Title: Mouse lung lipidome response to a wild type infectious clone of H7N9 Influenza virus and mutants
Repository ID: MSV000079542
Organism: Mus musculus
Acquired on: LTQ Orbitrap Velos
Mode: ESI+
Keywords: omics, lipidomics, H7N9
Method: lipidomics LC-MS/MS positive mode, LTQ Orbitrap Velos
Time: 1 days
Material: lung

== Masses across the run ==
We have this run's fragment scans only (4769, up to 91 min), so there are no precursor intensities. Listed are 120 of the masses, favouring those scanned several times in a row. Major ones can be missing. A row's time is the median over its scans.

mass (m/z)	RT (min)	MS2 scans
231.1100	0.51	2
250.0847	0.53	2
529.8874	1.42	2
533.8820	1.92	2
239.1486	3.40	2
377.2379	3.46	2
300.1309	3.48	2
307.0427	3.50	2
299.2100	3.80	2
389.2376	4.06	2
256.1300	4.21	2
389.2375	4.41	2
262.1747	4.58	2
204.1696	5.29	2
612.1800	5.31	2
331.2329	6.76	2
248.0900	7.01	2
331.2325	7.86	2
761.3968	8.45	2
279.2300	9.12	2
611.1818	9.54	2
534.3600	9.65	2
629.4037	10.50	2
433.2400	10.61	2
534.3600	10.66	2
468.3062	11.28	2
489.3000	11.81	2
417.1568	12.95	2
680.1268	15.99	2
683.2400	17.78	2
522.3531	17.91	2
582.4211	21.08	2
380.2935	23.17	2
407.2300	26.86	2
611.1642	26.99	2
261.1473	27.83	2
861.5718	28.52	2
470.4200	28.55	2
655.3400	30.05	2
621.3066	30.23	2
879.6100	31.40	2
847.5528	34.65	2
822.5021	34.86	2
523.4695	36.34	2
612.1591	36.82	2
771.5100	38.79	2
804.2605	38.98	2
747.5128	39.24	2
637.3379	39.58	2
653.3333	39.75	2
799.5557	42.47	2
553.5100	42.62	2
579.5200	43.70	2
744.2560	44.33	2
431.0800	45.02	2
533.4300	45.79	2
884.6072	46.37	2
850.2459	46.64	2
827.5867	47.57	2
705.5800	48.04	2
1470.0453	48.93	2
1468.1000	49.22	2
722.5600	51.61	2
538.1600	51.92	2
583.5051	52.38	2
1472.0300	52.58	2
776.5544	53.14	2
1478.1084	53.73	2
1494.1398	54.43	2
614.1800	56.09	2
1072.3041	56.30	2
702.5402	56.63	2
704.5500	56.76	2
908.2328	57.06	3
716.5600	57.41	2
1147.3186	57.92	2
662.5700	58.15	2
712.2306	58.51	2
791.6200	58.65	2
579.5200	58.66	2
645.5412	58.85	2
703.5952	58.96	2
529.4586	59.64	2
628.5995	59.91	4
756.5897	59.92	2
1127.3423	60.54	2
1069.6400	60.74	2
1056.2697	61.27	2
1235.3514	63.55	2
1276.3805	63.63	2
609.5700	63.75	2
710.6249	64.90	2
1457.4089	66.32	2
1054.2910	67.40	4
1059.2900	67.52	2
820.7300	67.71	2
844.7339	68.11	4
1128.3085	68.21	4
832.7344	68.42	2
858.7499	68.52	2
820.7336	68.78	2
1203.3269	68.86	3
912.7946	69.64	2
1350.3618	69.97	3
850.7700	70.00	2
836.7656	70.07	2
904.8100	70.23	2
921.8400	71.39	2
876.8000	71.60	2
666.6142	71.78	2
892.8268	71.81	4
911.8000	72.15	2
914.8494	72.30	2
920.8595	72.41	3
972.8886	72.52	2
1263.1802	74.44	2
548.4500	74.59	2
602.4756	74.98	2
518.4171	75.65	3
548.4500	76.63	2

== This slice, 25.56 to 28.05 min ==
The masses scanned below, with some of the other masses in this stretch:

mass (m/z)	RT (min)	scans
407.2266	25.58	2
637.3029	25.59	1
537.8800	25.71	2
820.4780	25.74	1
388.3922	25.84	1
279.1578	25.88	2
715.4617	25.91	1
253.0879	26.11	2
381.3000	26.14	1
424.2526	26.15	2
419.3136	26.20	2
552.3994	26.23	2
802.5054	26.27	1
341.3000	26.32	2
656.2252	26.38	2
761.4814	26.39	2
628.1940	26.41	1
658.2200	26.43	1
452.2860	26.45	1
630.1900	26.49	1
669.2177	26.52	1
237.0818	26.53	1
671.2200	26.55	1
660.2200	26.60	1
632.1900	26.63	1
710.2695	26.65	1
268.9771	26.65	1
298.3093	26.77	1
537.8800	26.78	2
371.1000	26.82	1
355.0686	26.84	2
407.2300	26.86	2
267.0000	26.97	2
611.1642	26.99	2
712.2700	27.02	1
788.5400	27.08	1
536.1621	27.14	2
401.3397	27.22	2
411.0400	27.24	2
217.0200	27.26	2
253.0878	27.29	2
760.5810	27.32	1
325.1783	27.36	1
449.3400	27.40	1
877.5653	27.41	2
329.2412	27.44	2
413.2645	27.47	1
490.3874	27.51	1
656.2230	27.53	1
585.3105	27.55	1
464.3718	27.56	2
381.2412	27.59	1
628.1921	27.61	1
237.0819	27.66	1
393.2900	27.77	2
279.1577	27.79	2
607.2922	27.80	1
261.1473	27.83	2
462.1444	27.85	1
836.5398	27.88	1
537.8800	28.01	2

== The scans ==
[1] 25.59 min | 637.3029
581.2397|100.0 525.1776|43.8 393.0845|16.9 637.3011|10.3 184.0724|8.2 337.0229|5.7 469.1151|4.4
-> Ion C29H49O15+; neutral C29H48O15, RDBE 6; structure open.
Annotated peaks: m/z 393.0845 C11H21O15+ | m/z 469.1151 C17H25O15+ | m/z 525.1776 C21H33O15+ | m/z 581.2397 C25H41O15+ | m/z 637.3011 precursor

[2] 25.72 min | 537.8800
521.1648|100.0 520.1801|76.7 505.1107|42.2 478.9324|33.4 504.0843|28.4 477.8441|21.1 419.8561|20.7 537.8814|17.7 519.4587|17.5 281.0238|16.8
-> Reads as inorganic or metal-containing ion. This scan alone may not settle the call. Confidence 0.77.

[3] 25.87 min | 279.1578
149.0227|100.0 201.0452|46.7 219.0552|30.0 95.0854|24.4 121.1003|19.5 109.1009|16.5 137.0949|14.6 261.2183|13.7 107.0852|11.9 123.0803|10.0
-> Ion C16H23O4+, likely [M+H]+ of C16H22O4; structure open. Confidence 0.98. Likely class: Benzene and substituted derivatives.
Annotated peaks: m/z 95.0854 C7H11+ | m/z 107.0852 C8H11+ | m/z 109.1009 C8H13+ | m/z 121.1003 C9H13+ | m/z 123.0803 C8H11O+ | m/z 137.0949 C9H13O+ | m/z 149.0227 C8H5O3+

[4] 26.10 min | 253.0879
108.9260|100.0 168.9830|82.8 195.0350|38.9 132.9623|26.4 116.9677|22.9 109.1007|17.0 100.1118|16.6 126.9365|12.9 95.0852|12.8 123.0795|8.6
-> Low-mass fragments fit 109.1007 C8H13+, 95.0852 C7H11+. No confident formula. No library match.

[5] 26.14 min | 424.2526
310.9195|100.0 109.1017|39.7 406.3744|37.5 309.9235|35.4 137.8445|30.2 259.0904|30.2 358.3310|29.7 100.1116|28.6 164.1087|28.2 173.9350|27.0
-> Tentative composition C20H42NO4S2+. Another ion of the same compound would help confirm this.

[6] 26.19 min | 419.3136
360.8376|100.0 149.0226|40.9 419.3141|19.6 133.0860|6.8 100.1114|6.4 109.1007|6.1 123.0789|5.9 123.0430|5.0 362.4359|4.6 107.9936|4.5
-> Ion C26H43O4+, likely [M+H]+ of C26H42O4; structure open. Some main peaks are unassigned, so the spectrum may be mixed.

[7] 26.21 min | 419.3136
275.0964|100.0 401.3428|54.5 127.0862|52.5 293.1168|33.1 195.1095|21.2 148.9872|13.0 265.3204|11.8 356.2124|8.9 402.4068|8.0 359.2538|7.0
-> Tentative composition C26H43O4+. This scan alone may not settle the call. Some main peaks are unassigned, so the spectrum may be mixed.

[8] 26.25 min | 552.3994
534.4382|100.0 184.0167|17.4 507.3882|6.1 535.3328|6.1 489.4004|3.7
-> Tentative composition C28H59NO7P+. This scan alone may not settle the call. Some main peaks are unassigned, so the spectrum may be mixed.

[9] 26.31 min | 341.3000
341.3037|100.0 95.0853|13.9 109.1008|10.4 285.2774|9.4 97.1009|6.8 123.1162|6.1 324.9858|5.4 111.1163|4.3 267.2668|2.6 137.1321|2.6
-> Low-mass fragments fit 137.1321 C10H17+, 123.1162 C9H15+, 111.1163 C8H15+, 109.1008 C8H13+, 97.1009 C7H13+, 95.0853 C7H11+. No confident formula. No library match.

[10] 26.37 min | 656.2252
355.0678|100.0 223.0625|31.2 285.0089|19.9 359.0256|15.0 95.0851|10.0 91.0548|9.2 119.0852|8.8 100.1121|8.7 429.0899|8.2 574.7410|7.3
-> Reads as siloxane background ion. Confidence 0.95.

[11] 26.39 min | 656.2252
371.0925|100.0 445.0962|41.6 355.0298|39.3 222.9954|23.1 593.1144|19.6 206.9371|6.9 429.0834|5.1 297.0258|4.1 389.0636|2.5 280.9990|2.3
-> Reads as siloxane background ion. This scan alone may not settle the call. Confidence 0.93.

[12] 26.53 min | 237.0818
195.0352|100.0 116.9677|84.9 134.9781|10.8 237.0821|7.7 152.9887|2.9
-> Reads as inorganic or metal-containing ion. Confidence 0.93.

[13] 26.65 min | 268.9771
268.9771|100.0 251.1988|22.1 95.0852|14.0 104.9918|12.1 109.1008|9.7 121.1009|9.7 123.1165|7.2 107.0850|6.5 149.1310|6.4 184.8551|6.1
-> No confident formula. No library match.

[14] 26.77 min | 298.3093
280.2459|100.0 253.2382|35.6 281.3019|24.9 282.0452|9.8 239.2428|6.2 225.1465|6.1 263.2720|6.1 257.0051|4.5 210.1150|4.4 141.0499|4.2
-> Tentative composition C19H40NO+. Some main peaks are unassigned, so the spectrum may be mixed.

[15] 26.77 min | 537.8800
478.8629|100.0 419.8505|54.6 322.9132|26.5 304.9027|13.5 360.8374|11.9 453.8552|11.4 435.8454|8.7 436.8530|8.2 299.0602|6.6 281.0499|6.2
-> Reads as inorganic or metal-containing ion. Confidence 0.80.

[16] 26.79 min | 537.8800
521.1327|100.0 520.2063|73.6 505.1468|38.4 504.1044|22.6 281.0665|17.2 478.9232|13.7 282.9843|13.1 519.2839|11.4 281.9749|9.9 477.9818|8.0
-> Reads as inorganic or metal-containing ion. This scan alone may not settle the call. Confidence 0.77.

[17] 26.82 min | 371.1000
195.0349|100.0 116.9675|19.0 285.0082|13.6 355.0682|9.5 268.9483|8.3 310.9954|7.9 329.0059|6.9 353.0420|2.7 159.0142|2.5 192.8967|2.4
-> Reads as siloxane background ion. This scan alone may not settle the call. Confidence 0.91.

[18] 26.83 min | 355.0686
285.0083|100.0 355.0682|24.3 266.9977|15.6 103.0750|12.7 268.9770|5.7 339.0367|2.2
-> Reads as siloxane background ion. Confidence 0.95.

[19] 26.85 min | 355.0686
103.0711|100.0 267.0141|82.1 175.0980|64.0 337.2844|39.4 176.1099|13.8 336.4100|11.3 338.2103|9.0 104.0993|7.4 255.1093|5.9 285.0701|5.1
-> Reads as siloxane background ion. This scan alone may not settle the call. Confidence 0.93.

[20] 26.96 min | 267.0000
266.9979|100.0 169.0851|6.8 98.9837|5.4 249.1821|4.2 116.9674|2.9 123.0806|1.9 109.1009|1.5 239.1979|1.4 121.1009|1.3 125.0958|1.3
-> No confident formula. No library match.

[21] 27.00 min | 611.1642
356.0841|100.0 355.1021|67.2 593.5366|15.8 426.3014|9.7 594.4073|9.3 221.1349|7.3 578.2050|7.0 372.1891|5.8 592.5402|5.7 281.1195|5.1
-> Reads as siloxane background ion. This scan alone may not settle the call. Confidence 0.93.

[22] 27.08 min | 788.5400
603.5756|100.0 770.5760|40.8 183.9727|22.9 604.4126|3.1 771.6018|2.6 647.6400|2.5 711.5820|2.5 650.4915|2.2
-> Tentative composition C42H79NO10P+. This scan alone may not settle the call.

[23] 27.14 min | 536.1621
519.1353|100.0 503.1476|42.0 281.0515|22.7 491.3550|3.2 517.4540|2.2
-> Reads as siloxane background ion. This scan alone may not settle the call. Confidence 0.93.

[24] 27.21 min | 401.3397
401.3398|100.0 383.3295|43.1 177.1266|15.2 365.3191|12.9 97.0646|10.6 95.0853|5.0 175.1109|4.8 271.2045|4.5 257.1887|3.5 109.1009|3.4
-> [M+H]+ of C27H44O2; probably 7-alpha-hydroxy-4-cholesten-3-one, CC(C)CCCC(C)C1CCC2C3C(O)CC4=CC(=O)CCC4(C)C3CCC12C or a near isomer. Confidence 0.78.
Annotated peaks: m/z 95.0853 C7H11+ | m/z 97.0646 C6H9O+ | m/z 109.1009 C8H13+ | m/z 175.1109 C12H15O+ | m/z 177.1266 C12H17O+ | m/z 257.1887 C18H25O+ | m/z 271.2045 C19H27O+ | m/z 365.3191 C27H41+ | m/z 383.3295 C27H43O+ | m/z 401.3398 precursor
Ranked candidates for C27H44O2 [M+H]+: 7-alpha-hydroxy-4-cholesten-3-one, CC(C)CCCC(C)C1CCC2C3C(O)CC4=CC(=O)CCC4(C)C3CCC12C 0.31 | CC(C)CCCC(C)C1CC(O)C2C3CC=C4CC(=O)CCC4(C)C3CCC12C 0.07 | CC(C)CCCC(C)C1CCC2C3CCC4=CC(=O)CCC4(C)C3C(O)CC12C 0.05 | CC(C)CCCC(C)C1CCC2C3CC(O)C4=CC(=O)CCC4(C)C3CCC12C 0.05 | alfacalcidol, C=C1C(=CC=C2CCCC3(C)C2CCC3C(C)CCCC(C)C)CC(O)CC1O 0.04 | not listed 0.48

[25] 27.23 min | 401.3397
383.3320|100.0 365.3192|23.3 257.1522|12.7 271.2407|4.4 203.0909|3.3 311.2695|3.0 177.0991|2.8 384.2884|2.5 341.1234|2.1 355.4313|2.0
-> Ion C27H45O2+, likely [M+H]+ of C27H44O2; structure open.

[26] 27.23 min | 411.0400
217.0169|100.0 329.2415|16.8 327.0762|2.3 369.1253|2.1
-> Reads as inorganic or metal-containing ion. This scan alone may not settle the call. Confidence 0.78.

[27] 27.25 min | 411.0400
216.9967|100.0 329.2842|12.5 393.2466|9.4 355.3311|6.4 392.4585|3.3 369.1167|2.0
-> Reads as inorganic or metal-containing ion. This scan alone may not settle the call. Confidence 0.78.

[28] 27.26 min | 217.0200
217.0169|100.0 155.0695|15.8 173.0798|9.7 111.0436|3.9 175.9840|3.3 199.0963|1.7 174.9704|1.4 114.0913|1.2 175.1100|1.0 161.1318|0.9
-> No confident formula. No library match.

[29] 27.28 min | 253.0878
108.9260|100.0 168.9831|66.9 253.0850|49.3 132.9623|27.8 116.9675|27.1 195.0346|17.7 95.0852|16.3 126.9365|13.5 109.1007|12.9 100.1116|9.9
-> Low-mass fragments fit 109.1007 C8H13+, 95.0852 C7H11+. No confident formula. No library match.

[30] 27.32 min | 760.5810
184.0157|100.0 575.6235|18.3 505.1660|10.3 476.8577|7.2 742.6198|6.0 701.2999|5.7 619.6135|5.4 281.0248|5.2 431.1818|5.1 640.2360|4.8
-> Composition C42H83NO8P+; not identified further. Confidence 0.98.
Annotated peaks: m/z 184.0157 C7H7NO3P+

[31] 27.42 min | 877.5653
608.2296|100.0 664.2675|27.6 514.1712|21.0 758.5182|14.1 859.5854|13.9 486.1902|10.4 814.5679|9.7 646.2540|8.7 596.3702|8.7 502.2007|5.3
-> Tentative composition C48H82N2O10P+. Another ion of the same compound would help confirm this. Some main peaks are unassigned, so the spectrum may be mixed.

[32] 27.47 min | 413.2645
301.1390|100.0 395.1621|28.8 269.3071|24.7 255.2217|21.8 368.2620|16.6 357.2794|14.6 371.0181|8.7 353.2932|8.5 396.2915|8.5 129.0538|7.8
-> Tentative composition C24H38NaO4+.

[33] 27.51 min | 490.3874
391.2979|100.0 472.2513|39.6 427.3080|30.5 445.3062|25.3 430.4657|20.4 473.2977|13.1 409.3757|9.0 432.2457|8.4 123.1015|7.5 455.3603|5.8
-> Tentative composition C30H52NO4+.

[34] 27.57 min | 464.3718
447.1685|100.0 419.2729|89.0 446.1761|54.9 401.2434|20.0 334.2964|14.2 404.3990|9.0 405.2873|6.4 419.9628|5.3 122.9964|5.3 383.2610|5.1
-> Tentative composition C28H50NO4+. This scan alone may not settle the call. Some main peaks are unassigned, so the spectrum may be mixed.

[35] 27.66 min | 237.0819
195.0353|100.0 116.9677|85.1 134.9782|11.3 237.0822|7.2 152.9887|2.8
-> Reads as inorganic or metal-containing ion. Confidence 0.93.

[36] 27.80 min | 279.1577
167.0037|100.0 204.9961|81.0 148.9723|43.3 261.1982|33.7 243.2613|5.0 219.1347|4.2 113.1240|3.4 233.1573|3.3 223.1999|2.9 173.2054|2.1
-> Composition C16H23O4+; not identified further. This scan alone may not settle the call. Some main peaks are unassigned, so the spectrum may be mixed.

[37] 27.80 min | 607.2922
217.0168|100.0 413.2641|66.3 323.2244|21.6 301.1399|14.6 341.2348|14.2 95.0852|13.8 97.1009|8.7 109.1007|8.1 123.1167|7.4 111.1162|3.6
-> Low-mass fragments fit 123.1167 C9H15+, 109.1007 C8H13+, 97.1009 C7H13+, 95.0852 C7H11+. No confident formula. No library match.

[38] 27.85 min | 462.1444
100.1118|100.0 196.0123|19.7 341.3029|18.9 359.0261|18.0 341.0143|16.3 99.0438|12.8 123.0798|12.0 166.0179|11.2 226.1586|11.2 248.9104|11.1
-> Low-mass fragments fit 100.1118 C6H14N+, 99.0438 C5H7O2+. No confident formula. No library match.

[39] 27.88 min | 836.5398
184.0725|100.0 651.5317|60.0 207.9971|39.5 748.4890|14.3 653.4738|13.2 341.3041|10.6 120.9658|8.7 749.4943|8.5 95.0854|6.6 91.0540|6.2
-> Lipid PS 40:6 (C46H78NO10P, [M+H]+); chains and positions are not fixed. Confidence 0.96.
Annotated peaks: m/z 91.0540 C7H7+ | m/z 95.0854 C7H11+ | m/z 184.0725 C5H15NO4P+ | m/z 341.3041 C21H41O3+ | m/z 748.4890 C42H71NO8P+

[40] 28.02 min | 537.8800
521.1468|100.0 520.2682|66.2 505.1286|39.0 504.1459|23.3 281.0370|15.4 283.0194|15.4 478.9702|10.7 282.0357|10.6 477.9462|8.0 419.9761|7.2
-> Reads as inorganic or metal-containing ion. This scan alone may not settle the call. Confidence 0.77.

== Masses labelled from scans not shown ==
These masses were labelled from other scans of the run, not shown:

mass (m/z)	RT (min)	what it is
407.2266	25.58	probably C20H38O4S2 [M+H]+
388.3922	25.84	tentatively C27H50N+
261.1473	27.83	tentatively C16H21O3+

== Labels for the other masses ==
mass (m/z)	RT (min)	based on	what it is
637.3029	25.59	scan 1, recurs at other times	C29H49O15+ (perhaps background, or a peak's tail)
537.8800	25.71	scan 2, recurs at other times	probably an inorganic or metal-containing ion (perhaps background, or a peak's tail)
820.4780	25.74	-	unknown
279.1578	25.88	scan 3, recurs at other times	probably C16H22O4 [M+H]+ (perhaps background, or a peak's tail)
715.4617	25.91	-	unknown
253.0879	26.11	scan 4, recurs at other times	unknown (perhaps background, or a peak's tail)
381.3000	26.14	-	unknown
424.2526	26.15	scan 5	tentatively C20H42NO4S2+
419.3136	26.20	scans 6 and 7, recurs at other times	probably C26H42O4 [M+H]+ (the spectrum may be mixed) (perhaps background, or a peak's tail)
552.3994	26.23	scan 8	tentatively C28H59NO7P+ (the spectrum may be mixed)
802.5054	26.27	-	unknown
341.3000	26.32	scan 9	unknown
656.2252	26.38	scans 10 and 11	probably a siloxane background ion
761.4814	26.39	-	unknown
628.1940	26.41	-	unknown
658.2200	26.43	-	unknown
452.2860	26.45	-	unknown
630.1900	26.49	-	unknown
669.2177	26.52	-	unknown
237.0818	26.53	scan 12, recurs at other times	probably an inorganic or metal-containing ion (perhaps background, or a peak's tail)
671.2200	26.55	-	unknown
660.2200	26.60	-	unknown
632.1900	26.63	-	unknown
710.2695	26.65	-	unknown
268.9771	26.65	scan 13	unknown
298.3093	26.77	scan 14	tentatively C19H40NO+ (the spectrum may be mixed)
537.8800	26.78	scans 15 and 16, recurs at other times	probably an inorganic or metal-containing ion (perhaps background, or a peak's tail)
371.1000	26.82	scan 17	probably a siloxane background ion
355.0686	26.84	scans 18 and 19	probably a siloxane background ion
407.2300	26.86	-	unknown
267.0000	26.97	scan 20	unknown
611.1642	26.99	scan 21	probably a siloxane background ion
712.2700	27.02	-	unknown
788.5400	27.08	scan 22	tentatively C42H79NO10P+
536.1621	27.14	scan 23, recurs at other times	probably a siloxane background ion (perhaps background, or a peak's tail)
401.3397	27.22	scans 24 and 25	likely 7-alpha-hydroxy-4-cholesten-3-one or an isomer, C27H44O2 [M+H]+
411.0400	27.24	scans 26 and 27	probably an inorganic or metal-containing ion
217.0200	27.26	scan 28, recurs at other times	unknown (perhaps background, or a peak's tail)
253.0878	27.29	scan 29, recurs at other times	unknown (perhaps background, or a peak's tail)
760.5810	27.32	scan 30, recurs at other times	C42H83NO8P+ (perhaps background, or a peak's tail)
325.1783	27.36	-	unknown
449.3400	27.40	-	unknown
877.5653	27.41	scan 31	tentatively C48H82N2O10P+ (the spectrum may be mixed)
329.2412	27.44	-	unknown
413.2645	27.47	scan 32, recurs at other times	tentatively C24H38NaO4+ (perhaps background, or a peak's tail)
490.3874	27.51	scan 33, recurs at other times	tentatively C30H52NO4+ (perhaps background, or a peak's tail)
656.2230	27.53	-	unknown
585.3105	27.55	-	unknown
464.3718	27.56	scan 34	tentatively C28H50NO4+ (the spectrum may be mixed)
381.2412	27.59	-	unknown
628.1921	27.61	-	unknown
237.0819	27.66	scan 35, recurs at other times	probably an inorganic or metal-containing ion (perhaps background, or a peak's tail)
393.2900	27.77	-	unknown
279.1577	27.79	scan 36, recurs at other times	probably C16H23O4+ (the spectrum may be mixed) (perhaps background, or a peak's tail)
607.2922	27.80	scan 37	unknown
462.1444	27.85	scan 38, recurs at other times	unknown (perhaps background, or a peak's tail)
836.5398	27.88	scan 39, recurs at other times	PS 40:6, C46H78NO10P [M+H]+ (perhaps background, or a peak's tail)
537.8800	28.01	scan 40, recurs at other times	probably an inorganic or metal-containing ion (perhaps background, or a peak's tail)